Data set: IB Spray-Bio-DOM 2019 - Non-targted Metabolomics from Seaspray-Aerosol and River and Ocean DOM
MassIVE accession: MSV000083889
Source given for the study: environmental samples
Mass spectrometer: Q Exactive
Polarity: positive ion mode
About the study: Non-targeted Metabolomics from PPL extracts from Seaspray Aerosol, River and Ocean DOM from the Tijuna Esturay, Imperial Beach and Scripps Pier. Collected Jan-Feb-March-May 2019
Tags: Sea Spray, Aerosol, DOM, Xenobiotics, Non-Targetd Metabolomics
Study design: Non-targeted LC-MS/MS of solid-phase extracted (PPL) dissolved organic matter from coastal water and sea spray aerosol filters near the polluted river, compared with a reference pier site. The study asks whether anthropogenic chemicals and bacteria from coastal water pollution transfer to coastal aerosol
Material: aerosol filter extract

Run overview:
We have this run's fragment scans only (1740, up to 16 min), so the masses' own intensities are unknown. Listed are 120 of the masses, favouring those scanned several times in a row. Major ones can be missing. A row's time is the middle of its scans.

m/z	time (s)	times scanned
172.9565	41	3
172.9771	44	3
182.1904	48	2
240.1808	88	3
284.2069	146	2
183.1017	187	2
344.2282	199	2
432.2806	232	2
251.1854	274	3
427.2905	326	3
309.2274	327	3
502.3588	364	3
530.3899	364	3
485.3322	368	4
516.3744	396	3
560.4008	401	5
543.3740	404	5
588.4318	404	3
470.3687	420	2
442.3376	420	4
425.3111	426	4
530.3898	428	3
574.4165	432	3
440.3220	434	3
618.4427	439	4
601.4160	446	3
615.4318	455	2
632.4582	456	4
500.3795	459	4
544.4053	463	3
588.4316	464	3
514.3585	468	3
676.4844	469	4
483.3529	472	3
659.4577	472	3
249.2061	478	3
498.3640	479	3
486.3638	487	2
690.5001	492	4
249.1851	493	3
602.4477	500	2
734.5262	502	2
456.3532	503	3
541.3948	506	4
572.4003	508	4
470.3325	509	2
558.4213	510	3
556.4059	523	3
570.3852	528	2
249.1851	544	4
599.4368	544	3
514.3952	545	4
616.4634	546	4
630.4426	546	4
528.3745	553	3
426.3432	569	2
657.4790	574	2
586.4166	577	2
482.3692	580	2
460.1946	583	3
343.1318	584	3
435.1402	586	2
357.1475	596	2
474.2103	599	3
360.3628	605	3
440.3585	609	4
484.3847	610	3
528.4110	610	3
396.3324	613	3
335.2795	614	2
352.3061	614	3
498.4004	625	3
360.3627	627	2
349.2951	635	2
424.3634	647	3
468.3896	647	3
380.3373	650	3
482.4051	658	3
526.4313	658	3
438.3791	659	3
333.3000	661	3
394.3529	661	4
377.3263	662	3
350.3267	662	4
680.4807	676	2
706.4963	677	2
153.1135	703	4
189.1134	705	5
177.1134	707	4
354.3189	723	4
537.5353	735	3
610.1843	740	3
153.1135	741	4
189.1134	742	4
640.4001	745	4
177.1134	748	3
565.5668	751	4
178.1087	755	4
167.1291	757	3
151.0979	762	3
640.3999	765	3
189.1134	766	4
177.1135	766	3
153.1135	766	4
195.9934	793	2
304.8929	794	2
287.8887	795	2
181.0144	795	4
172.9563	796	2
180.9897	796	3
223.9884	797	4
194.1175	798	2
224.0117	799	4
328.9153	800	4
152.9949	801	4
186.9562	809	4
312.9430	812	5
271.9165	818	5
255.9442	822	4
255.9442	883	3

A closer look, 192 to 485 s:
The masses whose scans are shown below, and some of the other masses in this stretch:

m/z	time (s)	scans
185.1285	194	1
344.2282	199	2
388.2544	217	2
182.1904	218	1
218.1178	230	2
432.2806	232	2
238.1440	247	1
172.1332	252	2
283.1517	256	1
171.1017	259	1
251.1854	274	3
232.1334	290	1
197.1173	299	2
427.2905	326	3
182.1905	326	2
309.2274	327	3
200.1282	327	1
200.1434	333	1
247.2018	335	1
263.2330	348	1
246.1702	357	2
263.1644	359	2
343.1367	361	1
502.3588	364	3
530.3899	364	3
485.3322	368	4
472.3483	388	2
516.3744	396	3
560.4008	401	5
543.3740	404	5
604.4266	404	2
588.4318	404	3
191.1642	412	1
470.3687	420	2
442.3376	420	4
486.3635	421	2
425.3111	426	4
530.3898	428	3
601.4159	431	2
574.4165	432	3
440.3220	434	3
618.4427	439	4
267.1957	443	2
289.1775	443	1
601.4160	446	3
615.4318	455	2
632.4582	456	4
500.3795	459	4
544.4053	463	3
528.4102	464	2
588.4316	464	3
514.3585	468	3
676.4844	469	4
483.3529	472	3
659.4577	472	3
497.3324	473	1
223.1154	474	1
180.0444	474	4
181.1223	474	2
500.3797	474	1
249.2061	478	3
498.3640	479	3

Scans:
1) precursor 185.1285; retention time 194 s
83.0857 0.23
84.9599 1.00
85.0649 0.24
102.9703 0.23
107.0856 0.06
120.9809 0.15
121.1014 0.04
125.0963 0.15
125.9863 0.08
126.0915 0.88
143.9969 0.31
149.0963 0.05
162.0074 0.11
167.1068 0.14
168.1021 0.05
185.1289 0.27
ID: The ion is C9H17N2O2+. Some main peaks are unassigned, so the spectrum may be mixed.

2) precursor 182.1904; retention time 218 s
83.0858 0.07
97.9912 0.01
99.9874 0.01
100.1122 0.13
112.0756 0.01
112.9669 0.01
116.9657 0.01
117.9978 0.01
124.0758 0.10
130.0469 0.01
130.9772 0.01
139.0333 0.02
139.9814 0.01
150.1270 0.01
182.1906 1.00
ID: The ion is C12H24N+. Estimated probability 0.99.
Annotated peaks:
- m/z 83.0858 C6H11+
- m/z 100.1122 C6H14N+
- m/z 182.1906 C12H24N+ precursor

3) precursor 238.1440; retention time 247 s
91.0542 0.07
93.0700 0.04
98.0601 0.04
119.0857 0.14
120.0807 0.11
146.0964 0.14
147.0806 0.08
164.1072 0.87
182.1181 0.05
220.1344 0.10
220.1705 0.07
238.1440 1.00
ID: The ion is C13H20NO3+. Estimated probability 1.00.
Annotated peaks:
- m/z 91.0542 C7H7+
- m/z 93.0700 C7H9+
- m/z 98.0601 C5H8NO+
- m/z 119.0857 C9H11+
- m/z 120.0807 C8H10N+
- m/z 146.0964 C10H12N+
- m/z 147.0806 C10H11O+
- m/z 164.1072 C10H14NO+
- m/z 182.1181 C10H16NO2+
- m/z 238.1440 C13H20NO3+ precursor

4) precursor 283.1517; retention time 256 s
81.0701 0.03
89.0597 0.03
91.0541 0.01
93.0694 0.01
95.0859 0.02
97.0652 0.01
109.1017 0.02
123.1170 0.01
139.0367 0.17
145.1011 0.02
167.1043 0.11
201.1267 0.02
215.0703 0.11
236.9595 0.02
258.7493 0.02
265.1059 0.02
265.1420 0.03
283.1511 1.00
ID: Likely formula C13H24O5 ([M+Na]+, ion C13H24NaO5+). Estimated probability 0.72.
Annotated peaks:
- m/z 81.0701 C6H9+
- m/z 89.0597 C4H9O2+
- m/z 91.0541 C7H7+
- m/z 93.0694 C7H9+
- m/z 95.0859 C7H11+
- m/z 97.0652 C6H9O+
- m/z 109.1017 C8H13+
- m/z 123.1170 C9H15+
- m/z 139.0367 C5H8NaO3+
- m/z 145.1011 C11H13+
- m/z 167.1043 C8H16NaO2+
- m/z 265.1420 C13H22NaO4+
- m/z 283.1511 C13H24NaO5+ precursor

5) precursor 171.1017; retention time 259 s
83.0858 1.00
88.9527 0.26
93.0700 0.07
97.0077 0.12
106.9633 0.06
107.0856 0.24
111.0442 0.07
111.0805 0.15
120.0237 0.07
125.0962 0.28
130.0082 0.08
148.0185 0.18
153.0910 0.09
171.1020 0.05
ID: Likely formula C9H14O3 ([M+H]+, ion C9H15O3+). This scan alone may not settle the call. Estimated probability 0.81.
Annotated peaks:
- m/z 83.0858 C6H11+
- m/z 93.0700 C7H9+
- m/z 107.0856 C8H11+
- m/z 111.0442 C6H7O2+
- m/z 111.0805 C7H11O+
- m/z 125.0962 C8H13O+
- m/z 153.0910 C9H13O2+
- m/z 171.1020 C9H15O3+ precursor

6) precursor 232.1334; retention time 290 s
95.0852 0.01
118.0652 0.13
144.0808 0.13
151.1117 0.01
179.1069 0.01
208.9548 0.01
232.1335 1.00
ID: Likely formula C14H17NO2 ([M+H]+, ion C14H18NO2+). Estimated probability 0.95.
Ranked candidates for C14H17NO2 [M+H]+:
- propyl 2-(1H-indol-3-yl)propanoate, CCCOC(=O)C(C)c1c[nH]c2ccccc12: 0.11
- ethyl 3-(1H-indol-3-yl)butanoate, CCOC(=O)CC(C)c1c[nH]c2ccccc12: 0.06
- none of these: 0.83
Annotated peaks:
- m/z 95.0852 C7H11+
- m/z 118.0652 C8H8N+
- m/z 144.0808 C10H10N+
- m/z 151.1117 C10H15O+
- m/z 179.1069 C11H15O2+
- m/z 232.1335 C14H18NO2+ precursor

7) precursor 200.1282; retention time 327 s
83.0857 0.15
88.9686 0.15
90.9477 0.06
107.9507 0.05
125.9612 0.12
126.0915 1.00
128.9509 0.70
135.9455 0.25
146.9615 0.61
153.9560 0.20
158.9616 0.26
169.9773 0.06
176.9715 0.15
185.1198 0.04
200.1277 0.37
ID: The ion is C10H18NO3+. This scan alone may not settle the call.

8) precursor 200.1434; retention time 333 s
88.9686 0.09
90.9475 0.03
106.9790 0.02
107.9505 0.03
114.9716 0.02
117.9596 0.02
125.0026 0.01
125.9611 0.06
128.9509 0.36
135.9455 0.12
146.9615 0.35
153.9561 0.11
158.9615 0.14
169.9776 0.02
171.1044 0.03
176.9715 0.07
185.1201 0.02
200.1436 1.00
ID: Likely inorganic or metal-containing ion. Estimated probability 0.80.

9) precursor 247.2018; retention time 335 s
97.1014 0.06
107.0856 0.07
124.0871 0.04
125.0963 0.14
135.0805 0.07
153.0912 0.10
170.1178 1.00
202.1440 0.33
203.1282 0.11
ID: Ion formula probably C12H27N2O3+. Estimated probability 0.63.
Annotated peaks:
- m/z 97.1014 C7H13+
- m/z 107.0856 C8H11+
- m/z 125.0963 C8H13O+
- m/z 135.0805 C9H11O+
- m/z 170.1178 C9H16NO2+
- m/z 202.1440 C10H20NO3+

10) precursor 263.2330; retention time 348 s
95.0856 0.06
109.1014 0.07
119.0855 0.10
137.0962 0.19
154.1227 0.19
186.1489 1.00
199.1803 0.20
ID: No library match. Candidate ion formulas, none certain: C13H31N2O3+, score 0.44.

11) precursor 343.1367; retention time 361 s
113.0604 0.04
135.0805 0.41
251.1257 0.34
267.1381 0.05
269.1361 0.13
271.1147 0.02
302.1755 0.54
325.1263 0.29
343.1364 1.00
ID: Ion formula probably C14H24NaO8+. Estimated probability 0.64.
Annotated peaks:
- m/z 113.0604 C6H9O2+
- m/z 135.0805 C9H11O+
- m/z 251.1257 C12H20NaO4+
- m/z 269.1361 C12H22NaO5+
- m/z 271.1147 C11H20NaO6+
- m/z 325.1263 C14H22NaO7+
- m/z 343.1364 C14H24NaO8+ precursor

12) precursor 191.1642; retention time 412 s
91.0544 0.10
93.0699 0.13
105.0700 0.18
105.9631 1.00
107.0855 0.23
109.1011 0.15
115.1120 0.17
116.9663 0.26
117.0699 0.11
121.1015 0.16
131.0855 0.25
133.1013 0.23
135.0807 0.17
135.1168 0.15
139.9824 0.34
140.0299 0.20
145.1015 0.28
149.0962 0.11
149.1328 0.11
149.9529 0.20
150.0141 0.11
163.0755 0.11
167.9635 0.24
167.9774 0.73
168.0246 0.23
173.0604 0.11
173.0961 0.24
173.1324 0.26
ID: Ion formula probably C10H23O3+. This scan alone may not settle the call. Some main peaks are unassigned, so the spectrum may be mixed.

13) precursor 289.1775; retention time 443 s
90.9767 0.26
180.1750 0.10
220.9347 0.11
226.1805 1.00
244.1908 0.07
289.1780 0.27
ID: Ion formula probably C14H21N6O+. This spectrum alone may not be enough to confirm it. Some main peaks are unassigned, so the spectrum may be mixed.

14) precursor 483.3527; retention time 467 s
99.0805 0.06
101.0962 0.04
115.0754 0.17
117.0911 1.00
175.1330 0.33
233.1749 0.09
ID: [M+H]+ of C24H50O9; best candidate, uncertain: PPG (8), CC(O)COC(C)COC(C)COC(C)COC(C)COC(C)COC(C)COC(C)CO. Estimated probability 0.63. Class: Organooxygen compounds.
Ranked candidates for C24H50O9 [M+H]+:
- PPG (8), CC(O)COC(C)COC(C)COC(C)COC(C)COC(C)COC(C)COC(C)CO: 0.63
- CC(O)COC(C)COC(C)COC(C)COCC(C)OCC(C)OCC(C)OCC(C)O: 0.06
- OCCCOCCCOCCCOCCCOCCCOCCCOCCCOCCCO: 0.06
- none of these: 0.25
Annotated peaks:
- m/z 99.0805 C6H11O+
- m/z 101.0962 C6H13O+
- m/z 115.0754 C6H11O2+
- m/z 117.0911 C6H13O2+
- m/z 175.1330 C9H19O3+
- m/z 233.1749 C12H25O4+

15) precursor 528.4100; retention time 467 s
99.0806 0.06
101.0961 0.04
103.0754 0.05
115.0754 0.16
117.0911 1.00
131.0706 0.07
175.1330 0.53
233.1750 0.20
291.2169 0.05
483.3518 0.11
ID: Likely formula C26H54O9 ([M+NH4]+, ion C26H58NO9+). Estimated probability 0.87. Class: Organooxygen compounds.
Ranked candidates for C26H54O9 [M+NH4]+:
- CCOCC(C)OCC(C)OCC(C)OCC(C)OCC(C)OCC(C)OCC(C)OCC(C)O: 0.24
- CCOC(C)COC(C)COC(C)COC(C)COC(C)COC(C)COC(C)COC(C)CO: 0.15
- none of these: 0.61
Annotated peaks:
- m/z 99.0806 C6H11O+
- m/z 101.0961 C6H13O+
- m/z 103.0754 C5H11O2+
- m/z 115.0754 C6H11O2+
- m/z 117.0911 C6H13O2+
- m/z 131.0706 C6H11O3+
- m/z 175.1330 C9H19O3+
- m/z 233.1750 C12H25O4+
- m/z 483.3518 C24H51O9+

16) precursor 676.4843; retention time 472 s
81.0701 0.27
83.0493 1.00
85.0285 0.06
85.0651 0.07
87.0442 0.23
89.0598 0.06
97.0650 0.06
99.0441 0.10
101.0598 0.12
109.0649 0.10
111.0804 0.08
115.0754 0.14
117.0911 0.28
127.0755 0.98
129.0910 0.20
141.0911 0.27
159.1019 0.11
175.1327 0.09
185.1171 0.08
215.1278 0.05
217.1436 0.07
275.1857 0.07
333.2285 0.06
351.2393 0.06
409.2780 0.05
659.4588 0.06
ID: Likely formula C32H66O13 ([M+NH4]+, ion C32H70NO13+). Estimated probability 0.79.
Annotated peaks:
- m/z 81.0701 C6H9+
- m/z 83.0493 C5H7O+
- m/z 85.0285 C4H5O2+
- m/z 85.0651 C5H9O+
- m/z 87.0442 C4H7O2+
- m/z 89.0598 C4H9O2+
- m/z 97.0650 C6H9O+
- m/z 99.0441 C5H7O2+
- m/z 101.0598 C5H9O2+
- m/z 109.0649 C7H9O+
- m/z 111.0804 C7H11O+
- m/z 115.0754 C6H11O2+
- m/z 117.0911 C6H13O2+
- m/z 127.0755 C7H11O2+
- m/z 129.0910 C7H13O2+
- m/z 141.0911 C8H13O2+
- m/z 159.1019 C8H15O3+
- m/z 175.1327 C9H19O3+
- m/z 185.1171 C10H17O3+
- m/z 215.1278 C11H19O4+
- m/z 217.1436 C11H21O4+
- m/z 275.1857 C14H27O5+
- m/z 333.2285 C17H33O6+
- m/z 659.4588 C32H67O13+

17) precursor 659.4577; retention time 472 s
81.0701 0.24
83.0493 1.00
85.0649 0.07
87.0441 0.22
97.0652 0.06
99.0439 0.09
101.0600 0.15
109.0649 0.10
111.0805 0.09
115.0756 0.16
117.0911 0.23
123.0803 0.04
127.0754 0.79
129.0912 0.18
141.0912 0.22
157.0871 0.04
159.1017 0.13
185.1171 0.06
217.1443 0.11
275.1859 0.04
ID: Elutes with scan 16, and the two masses fit one molecule, C32H66O13, as [M+NH4]+ there and [M+H]+ here. That would make the ion C32H67O13+.
Annotated peaks:
- m/z 81.0701 C6H9+
- m/z 83.0493 C5H7O+
- m/z 85.0649 C5H9O+
- m/z 87.0441 C4H7O2+
- m/z 97.0652 C6H9O+
- m/z 99.0439 C5H7O2+
- m/z 101.0600 C5H9O2+
- m/z 109.0649 C7H9O+
- m/z 111.0805 C7H11O+
- m/z 115.0756 C6H11O2+
- m/z 117.0911 C6H13O2+
- m/z 123.0803 C8H11O+
- m/z 127.0754 C7H11O2+
- m/z 129.0912 C7H13O2+
- m/z 141.0912 C8H13O2+
- m/z 157.0871 C8H13O3+
- m/z 159.1017 C8H15O3+
- m/z 185.1171 C10H17O3+
- m/z 217.1443 C11H21O4+
- m/z 275.1859 C14H27O5+

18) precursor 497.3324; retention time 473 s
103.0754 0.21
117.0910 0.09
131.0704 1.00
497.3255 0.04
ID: Ion formula probably C24H49O10+. Estimated probability 0.84.
Annotated peaks:
- m/z 103.0754 C5H11O2+
- m/z 117.0910 C6H13O2+
- m/z 131.0704 C6H11O3+

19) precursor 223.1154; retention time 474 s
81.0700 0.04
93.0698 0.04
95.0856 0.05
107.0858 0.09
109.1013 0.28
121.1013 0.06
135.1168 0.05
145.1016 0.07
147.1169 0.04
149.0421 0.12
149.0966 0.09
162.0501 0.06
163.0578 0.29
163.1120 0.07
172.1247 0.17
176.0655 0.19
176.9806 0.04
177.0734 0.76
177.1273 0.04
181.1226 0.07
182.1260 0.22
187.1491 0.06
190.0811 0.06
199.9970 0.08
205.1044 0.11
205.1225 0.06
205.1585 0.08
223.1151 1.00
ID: Likely formula C13H18OS ([M+H]+, ion C13H19OS+). Estimated probability 0.80.
Annotated peaks:
- m/z 81.0700 C6H9+
- m/z 93.0698 C7H9+
- m/z 95.0856 C7H11+
- m/z 107.0858 C8H11+
- m/z 109.1013 C8H13+
- m/z 121.1013 C9H13+
- m/z 135.1168 C10H15+
- m/z 145.1016 C11H13+
- m/z 147.1169 C11H15+
- m/z 149.0421 C9H9S+
- m/z 149.0966 C10H13O+
- m/z 163.0578 C10H11S+
- m/z 163.1120 C11H15O+
- m/z 172.1247 C13H16+•
- m/z 176.0655 C11H12S+•
- m/z 177.0734 C11H13S+
- m/z 177.1273 C12H17O+
- m/z 205.1044 C13H17S+
- m/z 223.1151 C13H19OS+ precursor

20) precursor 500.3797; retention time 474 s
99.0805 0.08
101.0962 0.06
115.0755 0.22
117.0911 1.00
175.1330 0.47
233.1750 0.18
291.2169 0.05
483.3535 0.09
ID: Elutes with scan 14, and together they fit one molecule, C24H50O9, as [M+H]+ there and [M+NH4]+ here. [M+NH4]+ of C24H50O9, probably PPG (8), CC(O)COC(C)COC(C)COC(C)COC(C)COC(C)COC(C)COC(C)CO. Estimated probability 0.77. Class: Organooxygen compounds.
Ranked candidates for C24H50O9 [M+NH4]+:
- PPG (8), CC(O)COC(C)COC(C)COC(C)COC(C)COC(C)COC(C)COC(C)CO: 0.77
- OCCCOCCCOCCCOCCCOCCCOCCCOCCCOCCCO: 0.05
- CC(O)COC(C)COC(C)COC(C)COCC(C)OCC(C)OCC(C)OCC(C)O: 0.04
- none of these: 0.14
Annotated peaks:
- m/z 99.0805 C6H11O+
- m/z 101.0962 C6H13O+
- m/z 115.0755 C6H11O2+
- m/z 117.0911 C6H13O2+
- m/z 175.1330 C9H19O3+
- m/z 233.1750 C12H25O4+
- m/z 483.3535 C24H51O9+

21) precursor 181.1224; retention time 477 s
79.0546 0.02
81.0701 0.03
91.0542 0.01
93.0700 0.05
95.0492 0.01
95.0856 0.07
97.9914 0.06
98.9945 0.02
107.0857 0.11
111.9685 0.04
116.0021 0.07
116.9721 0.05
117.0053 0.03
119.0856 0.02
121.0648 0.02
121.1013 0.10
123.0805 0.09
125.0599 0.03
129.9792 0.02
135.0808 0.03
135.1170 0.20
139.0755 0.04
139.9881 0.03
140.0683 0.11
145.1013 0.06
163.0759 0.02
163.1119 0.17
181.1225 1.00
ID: [M+H]+ of C11H16O2, probably Dihydroactinidiolide, CC1(C)CCCC2(C)OC(=O)C=C12. Estimated probability 0.80. Class: Benzofurans.
Ranked candidates for C11H16O2 [M+H]+:
- Dihydroactinidiolide, CC1(C)CCCC2(C)OC(=O)C=C12: 0.80
- none of these: 0.20
Annotated peaks:
- m/z 79.0546 C6H7+
- m/z 81.0701 C6H9+
- m/z 91.0542 C7H7+
- m/z 93.0700 C7H9+
- m/z 95.0492 C6H7O+
- m/z 95.0856 C7H11+
- m/z 107.0857 C8H11+
- m/z 119.0856 C9H11+
- m/z 121.0648 C8H9O+
- m/z 121.1013 C9H13+
- m/z 123.0805 C8H11O+
- m/z 125.0599 C7H9O2+
- m/z 135.0808 C9H11O+
- m/z 135.1170 C10H15+
- m/z 139.0755 C8H11O2+
- m/z 145.1013 C11H13+
- m/z 163.1119 C11H15O+
- m/z 181.1225 C11H17O2+ precursor

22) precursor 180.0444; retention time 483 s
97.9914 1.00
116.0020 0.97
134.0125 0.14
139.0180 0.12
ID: Probably not a sample metabolite as such: calcium adduct ion, CaC6H10N3O+. Estimated probability 0.79.

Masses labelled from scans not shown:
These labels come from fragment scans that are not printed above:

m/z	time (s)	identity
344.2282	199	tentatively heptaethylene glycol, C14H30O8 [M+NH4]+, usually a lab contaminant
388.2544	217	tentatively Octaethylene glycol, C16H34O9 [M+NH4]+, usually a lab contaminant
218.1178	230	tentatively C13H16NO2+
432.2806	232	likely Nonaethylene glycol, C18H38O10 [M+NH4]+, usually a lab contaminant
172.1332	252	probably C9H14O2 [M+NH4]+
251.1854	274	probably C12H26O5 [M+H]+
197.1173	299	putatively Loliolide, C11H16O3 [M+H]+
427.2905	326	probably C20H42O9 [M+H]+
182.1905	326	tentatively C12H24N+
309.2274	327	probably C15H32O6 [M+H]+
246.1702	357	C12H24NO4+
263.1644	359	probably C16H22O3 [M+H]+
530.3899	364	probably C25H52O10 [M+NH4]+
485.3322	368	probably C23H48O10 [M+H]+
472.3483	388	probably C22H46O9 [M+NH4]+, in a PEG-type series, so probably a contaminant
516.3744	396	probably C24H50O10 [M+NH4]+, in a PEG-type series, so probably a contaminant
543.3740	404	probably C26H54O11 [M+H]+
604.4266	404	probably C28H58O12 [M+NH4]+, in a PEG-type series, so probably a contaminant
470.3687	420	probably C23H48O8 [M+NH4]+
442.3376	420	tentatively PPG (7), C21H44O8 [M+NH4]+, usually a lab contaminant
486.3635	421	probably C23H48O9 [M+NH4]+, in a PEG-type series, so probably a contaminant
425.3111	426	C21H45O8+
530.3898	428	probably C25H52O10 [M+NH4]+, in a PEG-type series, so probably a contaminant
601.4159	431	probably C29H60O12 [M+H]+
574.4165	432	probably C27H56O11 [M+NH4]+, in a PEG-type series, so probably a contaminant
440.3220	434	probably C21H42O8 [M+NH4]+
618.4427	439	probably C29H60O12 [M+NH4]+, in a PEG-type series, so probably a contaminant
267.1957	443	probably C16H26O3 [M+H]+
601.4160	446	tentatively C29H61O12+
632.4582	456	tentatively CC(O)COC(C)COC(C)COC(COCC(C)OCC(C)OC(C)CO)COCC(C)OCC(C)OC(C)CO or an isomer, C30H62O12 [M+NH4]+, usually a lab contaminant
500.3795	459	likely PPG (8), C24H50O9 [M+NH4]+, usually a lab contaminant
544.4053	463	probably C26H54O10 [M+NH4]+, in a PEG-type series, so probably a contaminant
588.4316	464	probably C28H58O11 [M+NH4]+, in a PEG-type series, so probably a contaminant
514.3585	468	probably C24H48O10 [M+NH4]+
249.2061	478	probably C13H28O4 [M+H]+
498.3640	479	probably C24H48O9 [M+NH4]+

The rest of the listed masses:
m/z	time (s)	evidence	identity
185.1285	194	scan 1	probably C9H17N2O2+ (the spectrum may be mixed)
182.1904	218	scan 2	C12H24N+
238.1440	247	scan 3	C13H20NO3+
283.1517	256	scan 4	probably C13H24O5 [M+Na]+
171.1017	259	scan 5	probably C9H14O3 [M+H]+
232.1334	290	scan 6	probably C14H17NO2 [M+H]+
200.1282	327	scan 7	probably C10H18NO3+
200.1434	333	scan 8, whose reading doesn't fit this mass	no label
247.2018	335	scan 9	tentatively C12H27N2O3+
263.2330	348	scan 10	no label
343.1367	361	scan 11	tentatively C14H24NaO8+
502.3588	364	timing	probably [M+NH4]+ of the molecule that gives 485.3322 (C23H48O10)
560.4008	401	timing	probably [M+NH4]+ of the molecule that gives 543.3740 (C26H54O11)
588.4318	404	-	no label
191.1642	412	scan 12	tentatively C10H23O3+ (the spectrum may be mixed)
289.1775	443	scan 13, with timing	tentatively C14H21N6O+ (the spectrum may be mixed), though it may just be [M+Na]+ of the molecule that gives 267.1957 (C16H26O3)
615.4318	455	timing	probably [M+H]+ of the molecule that gives 632.4582 (C30H62O12), usually a lab contaminant
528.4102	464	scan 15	probably C26H54O9 [M+NH4]+
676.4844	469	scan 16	probably C32H66O13 [M+NH4]+, in a PEG-type series, so probably a contaminant
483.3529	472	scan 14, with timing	probably [M+H]+ of the molecule that gives 500.3797 (likely PPG (8)), usually a lab contaminant
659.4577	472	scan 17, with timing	probably [M+H]+ of the molecule that gives 676.4844 (C32H66O13), in a PEG-type series, so probably a contaminant
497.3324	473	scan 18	tentatively C24H49O10+
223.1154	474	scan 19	probably C13H18OS [M+H]+
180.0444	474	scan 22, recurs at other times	probably a calcium adduct ion (perhaps background, or a peak's tail)
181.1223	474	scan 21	likely Dihydroactinidiolide, C11H16O2 [M+H]+
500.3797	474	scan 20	likely PPG (8), C24H50O9 [M+NH4]+, usually a lab contaminant

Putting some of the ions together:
- At 368 s, 2 masses probably come from one molecule, C23H48O10: 485.3322 [M+H]+ and 502.3588 [M+NH4]+.
- At 404 s, 2 masses probably come from one molecule, C26H54O11: 543.3740 [M+H]+ and 560.4008 [M+NH4]+.
- At 456 s, 2 masses probably come from one molecule, tentatively CC(O)COC(C)COC(C)COC(COCC(C)OCC(C)OC(C)CO)COCC(C)OCC(C)OC(C)CO or an isomer (C30H62O12), usually a lab contaminant: 632.4582 [M+NH4]+ and 615.4318 [M+H]+.
- At 469 s, 2 masses probably come from one molecule, C32H66O13, in a PEG-type series, so probably a contaminant: 676.4844 [M+NH4]+ and 659.4577 [M+H]+.
- At 474 s, 2 masses probably come from one molecule, likely PPG (8) (C24H50O9), usually a lab contaminant: 500.3797 [M+NH4]+ and 483.3529 [M+H]+.